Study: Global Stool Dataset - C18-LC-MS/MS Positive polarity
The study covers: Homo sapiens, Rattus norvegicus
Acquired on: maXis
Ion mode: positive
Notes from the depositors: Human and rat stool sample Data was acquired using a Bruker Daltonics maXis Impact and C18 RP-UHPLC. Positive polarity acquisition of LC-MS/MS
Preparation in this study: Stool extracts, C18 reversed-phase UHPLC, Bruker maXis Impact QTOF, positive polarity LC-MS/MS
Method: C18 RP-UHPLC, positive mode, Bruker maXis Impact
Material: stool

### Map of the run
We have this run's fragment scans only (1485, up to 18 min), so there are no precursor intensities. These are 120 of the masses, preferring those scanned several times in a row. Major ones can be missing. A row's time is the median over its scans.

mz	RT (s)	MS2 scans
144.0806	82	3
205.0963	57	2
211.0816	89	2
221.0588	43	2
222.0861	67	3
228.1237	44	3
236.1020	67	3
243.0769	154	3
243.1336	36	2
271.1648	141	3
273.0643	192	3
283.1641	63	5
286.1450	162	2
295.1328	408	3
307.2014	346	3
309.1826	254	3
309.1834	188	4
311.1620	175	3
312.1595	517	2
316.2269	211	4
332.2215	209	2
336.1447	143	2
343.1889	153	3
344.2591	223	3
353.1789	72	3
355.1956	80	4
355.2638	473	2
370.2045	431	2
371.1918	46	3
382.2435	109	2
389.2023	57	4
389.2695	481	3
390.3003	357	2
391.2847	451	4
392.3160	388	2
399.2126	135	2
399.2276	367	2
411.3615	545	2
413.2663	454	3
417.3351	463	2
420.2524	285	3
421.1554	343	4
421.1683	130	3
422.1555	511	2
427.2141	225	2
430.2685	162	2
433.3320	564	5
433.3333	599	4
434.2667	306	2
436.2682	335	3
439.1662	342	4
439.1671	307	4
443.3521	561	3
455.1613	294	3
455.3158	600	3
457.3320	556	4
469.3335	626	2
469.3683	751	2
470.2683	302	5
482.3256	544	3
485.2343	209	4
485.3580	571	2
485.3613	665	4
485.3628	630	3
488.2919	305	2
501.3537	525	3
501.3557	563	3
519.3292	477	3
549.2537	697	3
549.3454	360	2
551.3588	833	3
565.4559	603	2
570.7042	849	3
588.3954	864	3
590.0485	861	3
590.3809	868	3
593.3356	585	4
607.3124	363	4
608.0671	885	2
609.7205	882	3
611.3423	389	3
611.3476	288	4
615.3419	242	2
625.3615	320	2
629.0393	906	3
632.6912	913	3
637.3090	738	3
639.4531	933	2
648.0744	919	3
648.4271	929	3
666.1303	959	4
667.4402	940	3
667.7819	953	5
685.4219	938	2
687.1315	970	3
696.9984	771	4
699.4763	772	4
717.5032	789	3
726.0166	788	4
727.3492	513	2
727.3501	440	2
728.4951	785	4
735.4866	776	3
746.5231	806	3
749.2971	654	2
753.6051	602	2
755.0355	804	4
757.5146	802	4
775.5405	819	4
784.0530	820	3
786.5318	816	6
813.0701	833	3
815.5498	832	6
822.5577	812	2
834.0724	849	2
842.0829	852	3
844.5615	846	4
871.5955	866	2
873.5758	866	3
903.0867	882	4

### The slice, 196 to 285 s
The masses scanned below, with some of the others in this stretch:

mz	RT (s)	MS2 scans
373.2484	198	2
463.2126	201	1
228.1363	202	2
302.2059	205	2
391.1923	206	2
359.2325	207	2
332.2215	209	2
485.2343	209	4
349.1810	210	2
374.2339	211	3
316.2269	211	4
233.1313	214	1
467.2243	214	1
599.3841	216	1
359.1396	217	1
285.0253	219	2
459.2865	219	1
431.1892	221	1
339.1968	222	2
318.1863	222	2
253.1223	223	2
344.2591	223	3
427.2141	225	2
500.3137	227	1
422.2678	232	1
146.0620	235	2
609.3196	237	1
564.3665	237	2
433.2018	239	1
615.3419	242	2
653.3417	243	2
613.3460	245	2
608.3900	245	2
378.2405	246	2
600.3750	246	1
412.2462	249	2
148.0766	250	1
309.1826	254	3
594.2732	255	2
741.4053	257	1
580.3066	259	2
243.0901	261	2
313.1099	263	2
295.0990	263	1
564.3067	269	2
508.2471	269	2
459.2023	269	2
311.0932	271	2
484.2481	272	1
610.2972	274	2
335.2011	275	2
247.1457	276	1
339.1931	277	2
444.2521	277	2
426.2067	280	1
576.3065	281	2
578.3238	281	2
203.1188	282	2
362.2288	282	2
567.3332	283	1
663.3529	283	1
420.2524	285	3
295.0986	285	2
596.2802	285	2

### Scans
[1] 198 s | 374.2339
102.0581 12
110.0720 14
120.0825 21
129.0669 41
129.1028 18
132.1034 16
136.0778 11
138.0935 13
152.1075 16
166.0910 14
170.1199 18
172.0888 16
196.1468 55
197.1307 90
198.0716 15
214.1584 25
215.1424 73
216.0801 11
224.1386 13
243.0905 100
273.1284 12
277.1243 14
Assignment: Best ion formula, uncertain: C22H32NO4+. A better scan would help confirm this.
Peaks: 215.1424 C15H19O+ loss of C7H13NO3; 214.1584 C15H20N+ loss of C7H12O4; 197.1307 C15H17+ loss of C7H15NO4; 152.1075 C9H14NO+

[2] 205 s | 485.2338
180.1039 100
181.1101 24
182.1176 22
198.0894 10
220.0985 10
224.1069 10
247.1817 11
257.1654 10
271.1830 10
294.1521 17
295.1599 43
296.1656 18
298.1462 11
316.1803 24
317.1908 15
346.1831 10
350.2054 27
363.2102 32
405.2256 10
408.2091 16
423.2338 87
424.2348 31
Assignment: Best ion formula, uncertain: C23H34N4NaO6+. This ion alone may not settle the call.
Peaks: 257.1654 C16H21N2O+; 247.1817 C15H23N2O+; 224.1069 C15H14NO+; 182.1176 C10H16NO2+

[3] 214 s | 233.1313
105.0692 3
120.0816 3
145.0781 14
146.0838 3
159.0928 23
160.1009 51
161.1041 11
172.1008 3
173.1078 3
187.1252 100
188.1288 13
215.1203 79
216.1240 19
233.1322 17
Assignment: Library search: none. Formula: undetermined. Mass differences fit H2O to 215.1203, CH2O2 to 187.1252.

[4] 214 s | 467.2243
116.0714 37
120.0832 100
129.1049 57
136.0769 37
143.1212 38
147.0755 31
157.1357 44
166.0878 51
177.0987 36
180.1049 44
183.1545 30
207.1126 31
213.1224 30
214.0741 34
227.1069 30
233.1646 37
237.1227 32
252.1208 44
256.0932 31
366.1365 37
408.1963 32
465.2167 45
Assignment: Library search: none. Formula: undetermined. Small ions: 147.0755 C5H11N2O3+, 116.0714 C5H10NO2+.

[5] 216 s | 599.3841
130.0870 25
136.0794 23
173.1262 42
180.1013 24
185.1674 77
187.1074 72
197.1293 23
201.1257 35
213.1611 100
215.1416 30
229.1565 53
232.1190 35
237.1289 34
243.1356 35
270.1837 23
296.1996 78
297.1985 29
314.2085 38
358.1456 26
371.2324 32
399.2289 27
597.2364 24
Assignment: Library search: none. Formula: undetermined. Small ions: 130.0870 C6H12NO2+.

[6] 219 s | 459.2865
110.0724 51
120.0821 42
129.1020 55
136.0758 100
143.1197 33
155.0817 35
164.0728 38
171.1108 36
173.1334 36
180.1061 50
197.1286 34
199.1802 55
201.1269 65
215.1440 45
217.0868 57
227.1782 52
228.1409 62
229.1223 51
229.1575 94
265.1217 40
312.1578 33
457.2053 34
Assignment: Best ion formula, uncertain: C26H39N2O5+. This ion alone may not settle the call.
Peaks: 312.1578 C19H22NO3+ loss of C7H17NO2; 229.1575 C16H21O+; 229.1223 C15H17O2+; 227.1782 C17H23+; 217.0868 C13H13O3+; 215.1440 C15H19O+; 201.1269 C14H17O+; 199.1802 C11H23N2O+; 197.1286 C10H17N2O2+; 173.1334 C13H17+; 155.0817 C7H11N2O2+; 136.0758 C8H10NO+; 129.1020 C6H13N2O+; 120.0821 C8H10N+

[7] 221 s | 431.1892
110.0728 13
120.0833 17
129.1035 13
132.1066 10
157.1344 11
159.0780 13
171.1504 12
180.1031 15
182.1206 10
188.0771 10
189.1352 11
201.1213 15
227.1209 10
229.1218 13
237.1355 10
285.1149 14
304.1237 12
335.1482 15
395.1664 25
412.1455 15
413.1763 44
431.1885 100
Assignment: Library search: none. Formula: undetermined. Mass differences fit H2O to 413.1763, 2 H2O to 395.1664. Small ions: 171.1504 C9H19N2O+, 157.1344 C8H17N2O+.

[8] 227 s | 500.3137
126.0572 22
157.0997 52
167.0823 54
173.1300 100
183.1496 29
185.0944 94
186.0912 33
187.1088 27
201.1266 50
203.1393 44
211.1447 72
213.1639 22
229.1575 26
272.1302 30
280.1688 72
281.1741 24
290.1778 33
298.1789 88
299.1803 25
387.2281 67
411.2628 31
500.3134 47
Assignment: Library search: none. Formula: undetermined.

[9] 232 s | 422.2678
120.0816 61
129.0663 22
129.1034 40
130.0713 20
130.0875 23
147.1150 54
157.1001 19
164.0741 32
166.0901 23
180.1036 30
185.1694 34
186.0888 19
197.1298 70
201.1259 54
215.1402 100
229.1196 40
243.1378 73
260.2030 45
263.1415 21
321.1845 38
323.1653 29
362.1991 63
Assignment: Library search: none. Formula: undetermined. Small ions: 130.0875 C6H12NO2+, 129.1034 C6H13N2O+, 120.0816 C8H10N+.

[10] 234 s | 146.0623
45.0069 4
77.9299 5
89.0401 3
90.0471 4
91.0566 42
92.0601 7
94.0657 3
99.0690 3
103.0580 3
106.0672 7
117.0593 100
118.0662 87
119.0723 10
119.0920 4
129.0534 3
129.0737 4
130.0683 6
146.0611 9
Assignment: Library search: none. Formula: undetermined. Mass differences fit CO to 118.0662. Small ions: 118.0662 C8H8N+.

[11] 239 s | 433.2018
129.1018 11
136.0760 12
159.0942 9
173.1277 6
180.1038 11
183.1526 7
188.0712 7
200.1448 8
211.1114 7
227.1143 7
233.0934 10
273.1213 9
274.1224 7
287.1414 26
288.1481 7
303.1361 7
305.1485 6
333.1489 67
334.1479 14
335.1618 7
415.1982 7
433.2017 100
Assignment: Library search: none. Formula: undetermined. Mass differences fit C6H10O4 to 287.1414.

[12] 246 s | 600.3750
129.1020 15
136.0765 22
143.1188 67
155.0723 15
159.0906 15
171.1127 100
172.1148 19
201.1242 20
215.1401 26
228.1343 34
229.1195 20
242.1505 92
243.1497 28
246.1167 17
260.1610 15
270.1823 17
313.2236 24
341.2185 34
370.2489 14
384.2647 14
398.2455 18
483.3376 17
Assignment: Ion C27H50N7O8+, likely [M+H]+ of C27H49N7O8; structure open.
Peaks: 483.3376 C21H47N4O8+ loss of C6H3N3; 313.2236 C15H29N4O3+; 243.1497 C15H19N2O+; 242.1505 C11H20N3O3+; 228.1343 C10H18N3O3+; 215.1401 C10H19N2O3+; 201.1242 C9H17N2O3+; 171.1127 C8H15N2O2+; 159.0906 C10H11N2+; 143.1188 C7H15N2O+; 136.0765 C8H10NO+; 129.1020 C6H13N2O+

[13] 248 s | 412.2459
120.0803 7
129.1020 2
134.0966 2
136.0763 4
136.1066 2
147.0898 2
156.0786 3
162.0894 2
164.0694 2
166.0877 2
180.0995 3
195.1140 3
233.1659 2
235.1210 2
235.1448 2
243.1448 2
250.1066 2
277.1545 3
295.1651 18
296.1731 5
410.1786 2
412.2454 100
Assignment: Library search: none. Formula: undetermined. Small ions: 134.0966 C9H12N+.

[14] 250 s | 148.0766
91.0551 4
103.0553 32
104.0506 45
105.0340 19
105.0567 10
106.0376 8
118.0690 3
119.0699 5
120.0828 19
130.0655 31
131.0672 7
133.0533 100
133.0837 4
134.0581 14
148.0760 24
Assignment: C9H9NO, [M+H]+: 3-methyl-2-oxindole or an isomer (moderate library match). CC1C(=O)Nc2ccccc21 The isomer Cc1c(O)[nH]c2ccccc12 fits about as well.
Peaks: 148.0760 C9H10NO+ precursor; 130.0655 C9H8N+ loss of H2O; 105.0340 C7H5O+ loss of C2H5N; 104.0506 C7H6N+ loss of C2H4O; 103.0553 C8H7+ loss of CH3NO; 91.0551 C7H7+ loss of C2H3NO

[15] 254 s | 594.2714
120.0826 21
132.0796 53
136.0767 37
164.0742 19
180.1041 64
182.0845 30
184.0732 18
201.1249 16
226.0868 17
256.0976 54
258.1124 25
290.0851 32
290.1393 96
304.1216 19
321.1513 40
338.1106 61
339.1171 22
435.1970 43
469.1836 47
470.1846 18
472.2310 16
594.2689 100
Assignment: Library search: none. Formula: undetermined. Small ions: 136.0767 C8H10NO+.

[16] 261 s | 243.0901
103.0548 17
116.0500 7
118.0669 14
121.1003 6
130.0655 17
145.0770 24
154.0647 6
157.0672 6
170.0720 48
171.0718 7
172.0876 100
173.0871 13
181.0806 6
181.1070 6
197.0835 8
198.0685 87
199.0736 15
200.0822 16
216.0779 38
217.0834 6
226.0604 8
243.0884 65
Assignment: [M+H]+ of C12H10N4O2: lumichrome, Cc1cc2nc3[nH]c(=O)[nH]c(=O)c3nc2cc1C.
Structure candidates for C12H10N4O2 [M+H]+, most likely first: lumichrome, Cc1cc2nc3[nH]c(=O)[nH]c(=O)c3nc2cc1C: 0.91; not listed: 0.09
Peaks: 243.0884 C12H11N4O2+ precursor; 226.0604 C12H8N3O2+ loss of NH3; 216.0779 C11H10N3O2+ loss of HCN; 200.0822 C11H10N3O+ loss of HNCO; 197.0835 C11H9N4+ loss of CH2O2; 172.0876 C10H10N3+ loss of C2HNO2; 170.0720 C10H8N3+ loss of C2H3NO2; 154.0647 C11H8N+ loss of CH3N3O2; 145.0770 C9H9N2+ loss of C3H2N2O2; 130.0655 C9H8N+ loss of C3H3N3O2; 116.0500 C8H6N+ loss of C4H5N3O2; 103.0548 C8H7+ loss of C4H4N4O2

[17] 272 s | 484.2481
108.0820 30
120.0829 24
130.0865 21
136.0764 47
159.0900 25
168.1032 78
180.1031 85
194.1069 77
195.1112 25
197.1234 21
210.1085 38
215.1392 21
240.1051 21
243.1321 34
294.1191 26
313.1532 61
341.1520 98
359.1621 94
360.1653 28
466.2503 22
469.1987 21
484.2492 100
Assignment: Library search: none. Formula: undetermined. Small ions: 168.1032 C9H14NO2+, 108.0820 C7H10N+.

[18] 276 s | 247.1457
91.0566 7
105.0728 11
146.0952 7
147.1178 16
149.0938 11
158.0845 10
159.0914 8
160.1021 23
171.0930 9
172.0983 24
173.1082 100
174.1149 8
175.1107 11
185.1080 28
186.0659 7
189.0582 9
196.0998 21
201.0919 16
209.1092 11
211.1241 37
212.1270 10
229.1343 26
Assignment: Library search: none. Candidate ion formulas, none certain: C14H19N2O2+, score 0.80. If C14H19N2O2+: peaks explained: 229.1343 C14H17N2O+, 211.1241 C14H15N2+, 201.0919 C13H13O2+, 185.1080 C12H13N2+, 173.1082 C11H13N2+, 171.0930 C11H11N2+, 159.0914 C10H11N2+, 147.1178 C11H15+, 146.0952 C10H12N+. Mass differences fit H2O to 229.1343, 2 H2O to 211.1241.

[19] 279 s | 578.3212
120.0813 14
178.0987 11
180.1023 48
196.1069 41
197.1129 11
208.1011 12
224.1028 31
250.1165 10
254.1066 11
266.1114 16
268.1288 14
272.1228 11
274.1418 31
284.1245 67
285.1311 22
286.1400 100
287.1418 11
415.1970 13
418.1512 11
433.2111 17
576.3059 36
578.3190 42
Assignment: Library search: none. Formula: undetermined. Small ions: 120.0813 C8H10N+.

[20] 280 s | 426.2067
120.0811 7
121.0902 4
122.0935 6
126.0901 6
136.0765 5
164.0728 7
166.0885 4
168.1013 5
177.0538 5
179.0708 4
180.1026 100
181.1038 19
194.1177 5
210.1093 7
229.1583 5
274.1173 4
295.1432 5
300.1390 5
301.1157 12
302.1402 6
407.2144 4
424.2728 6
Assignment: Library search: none. Formula: undetermined. Small ions: 136.0765 C8H10NO+, 120.0811 C8H10N+.

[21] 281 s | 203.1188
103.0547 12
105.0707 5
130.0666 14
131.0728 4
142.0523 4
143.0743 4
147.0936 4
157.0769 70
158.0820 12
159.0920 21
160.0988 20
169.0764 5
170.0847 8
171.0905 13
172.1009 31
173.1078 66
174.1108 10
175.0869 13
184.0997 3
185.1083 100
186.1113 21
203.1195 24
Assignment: Ion C12H15N2O+, likely [M+H]+ of C12H14N2O; structure open.
Structure candidates for C12H14N2O [M+H]+, most likely first: Cc1cc2ncc(CCO)nc2cc1C (in silico): 0.14; not listed: 0.86
Peaks: 203.1195 C12H15N2O+ precursor; 185.1083 C12H13N2+ loss of H2O; 175.0869 C10H11N2O+ loss of C2H4; 173.1078 C11H13N2+ loss of CH2O; 171.0905 C11H11N2+ loss of CH4O; 169.0764 C11H9N2+; 159.0920 C10H11N2+ loss of C2H4O; 157.0769 C10H9N2+ loss of C2H6O; 105.0707 C8H9+ loss of C4H6N2O; 103.0547 C8H7+ loss of C4H8N2O

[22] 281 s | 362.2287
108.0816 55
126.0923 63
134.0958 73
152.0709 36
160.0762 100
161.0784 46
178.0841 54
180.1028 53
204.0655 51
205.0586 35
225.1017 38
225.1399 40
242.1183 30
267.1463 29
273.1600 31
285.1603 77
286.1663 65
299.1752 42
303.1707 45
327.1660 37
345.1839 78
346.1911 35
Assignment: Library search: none. Formula: undetermined. Small ions: 126.0923 C7H12NO+, 108.0816 C7H10N+.

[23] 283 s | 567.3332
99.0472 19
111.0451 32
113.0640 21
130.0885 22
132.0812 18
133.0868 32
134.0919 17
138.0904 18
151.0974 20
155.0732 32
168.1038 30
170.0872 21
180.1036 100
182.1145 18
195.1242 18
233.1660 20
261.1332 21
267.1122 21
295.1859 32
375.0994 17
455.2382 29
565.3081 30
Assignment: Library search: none. Formula: undetermined. Small ions: 132.0812 C9H10N+, 111.0451 C6H7O2+.

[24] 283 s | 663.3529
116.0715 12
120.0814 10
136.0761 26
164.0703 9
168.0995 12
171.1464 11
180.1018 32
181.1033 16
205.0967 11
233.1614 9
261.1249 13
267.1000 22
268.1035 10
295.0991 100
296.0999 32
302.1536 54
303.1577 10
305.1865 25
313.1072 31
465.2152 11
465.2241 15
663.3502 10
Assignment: Ion C35H47N6O7+, likely [M+H]+ of C35H46N6O7; structure open. A better scan would help confirm this.
Structure candidates for C35H46N6O7 [M+H]+, most likely first: Tynorphin, CC(C)C(N)C(=O)NC(C(=O)NC(Cc1ccc(O)cc1)C(=O)N1CCCC1C(=O)NC(Cc1c[nH]c2ccccc12)C(=O)O)C(C)C: 0.32; not listed: 0.68
Peaks: 663.3502 C35H47N6O7+ precursor; 465.2152 C25H29N4O5+ loss of C10H18N2O2; 305.1865 C17H25N2O3+; 302.1536 C21H20NO+; 233.1614 C9H21N4O3+; 205.0967 C11H13N2O2+; 180.1018 C10H14NO2+; 164.0703 C9H10NO2+; 136.0761 C8H10NO+; 120.0814 C8H10N+; 116.0715 C5H10NO2+

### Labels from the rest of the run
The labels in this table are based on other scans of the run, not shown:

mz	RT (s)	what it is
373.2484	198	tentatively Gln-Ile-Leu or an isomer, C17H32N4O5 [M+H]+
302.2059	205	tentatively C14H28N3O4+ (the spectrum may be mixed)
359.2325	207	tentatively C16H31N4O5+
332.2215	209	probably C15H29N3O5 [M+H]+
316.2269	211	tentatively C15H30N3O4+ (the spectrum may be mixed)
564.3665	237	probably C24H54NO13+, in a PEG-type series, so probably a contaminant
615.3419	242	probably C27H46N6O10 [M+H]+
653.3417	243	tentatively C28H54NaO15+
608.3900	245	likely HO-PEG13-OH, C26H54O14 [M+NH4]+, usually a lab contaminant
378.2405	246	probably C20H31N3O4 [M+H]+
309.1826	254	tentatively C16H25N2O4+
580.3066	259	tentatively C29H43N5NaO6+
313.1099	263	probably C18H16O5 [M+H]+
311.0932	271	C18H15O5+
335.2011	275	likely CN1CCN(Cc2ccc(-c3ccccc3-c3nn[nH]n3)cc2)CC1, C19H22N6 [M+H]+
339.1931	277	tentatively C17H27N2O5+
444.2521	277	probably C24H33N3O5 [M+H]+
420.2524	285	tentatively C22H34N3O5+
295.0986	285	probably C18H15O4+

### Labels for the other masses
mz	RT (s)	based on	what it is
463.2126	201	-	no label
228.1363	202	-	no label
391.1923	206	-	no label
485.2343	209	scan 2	tentatively C23H34N4NaO6+
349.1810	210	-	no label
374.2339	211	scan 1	tentatively C22H32NO4+
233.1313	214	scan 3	no label
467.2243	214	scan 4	no label
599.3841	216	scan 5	no label
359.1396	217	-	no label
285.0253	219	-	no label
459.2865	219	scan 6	tentatively C26H39N2O5+
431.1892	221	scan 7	no label
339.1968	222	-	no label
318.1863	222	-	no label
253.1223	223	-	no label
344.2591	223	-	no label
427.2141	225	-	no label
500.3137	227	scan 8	no label
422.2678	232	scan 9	no label
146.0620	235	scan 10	no label
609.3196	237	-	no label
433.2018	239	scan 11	no label
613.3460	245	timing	probably [M+Na]+ of the molecule that gives 608.3900 (likely HO-PEG13-OH), usually a lab contaminant
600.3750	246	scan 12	probably C27H49N7O8 [M+H]+
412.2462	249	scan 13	no label
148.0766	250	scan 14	tentatively 3-methyl-2-oxindole or an isomer, C9H9NO [M+H]+
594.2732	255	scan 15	no label
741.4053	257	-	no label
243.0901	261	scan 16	lumichrome, C12H10N4O2 [M+H]+
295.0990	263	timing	probably [M+H-H2O]+ of the molecule that gives 313.1099 (C18H16O5)
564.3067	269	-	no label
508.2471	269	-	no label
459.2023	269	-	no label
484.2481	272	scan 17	no label
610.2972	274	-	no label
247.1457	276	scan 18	no label
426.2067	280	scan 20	no label
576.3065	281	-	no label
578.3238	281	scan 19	no label
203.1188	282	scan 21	probably C12H14N2O [M+H]+
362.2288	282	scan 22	no label
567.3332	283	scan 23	no label
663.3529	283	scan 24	probably C35H46N6O7 [M+H]+
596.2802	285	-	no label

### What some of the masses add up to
- At 245 s, 2 masses probably come from one molecule, likely HO-PEG13-OH (C26H54O14), usually a lab contaminant: 608.3900 [M+NH4]+ and 613.3460 [M+Na]+.
- At 263 s, 2 masses probably come from one molecule, C18H16O5: 313.1099 [M+H]+ and 295.0990 [M+H-H2O]+.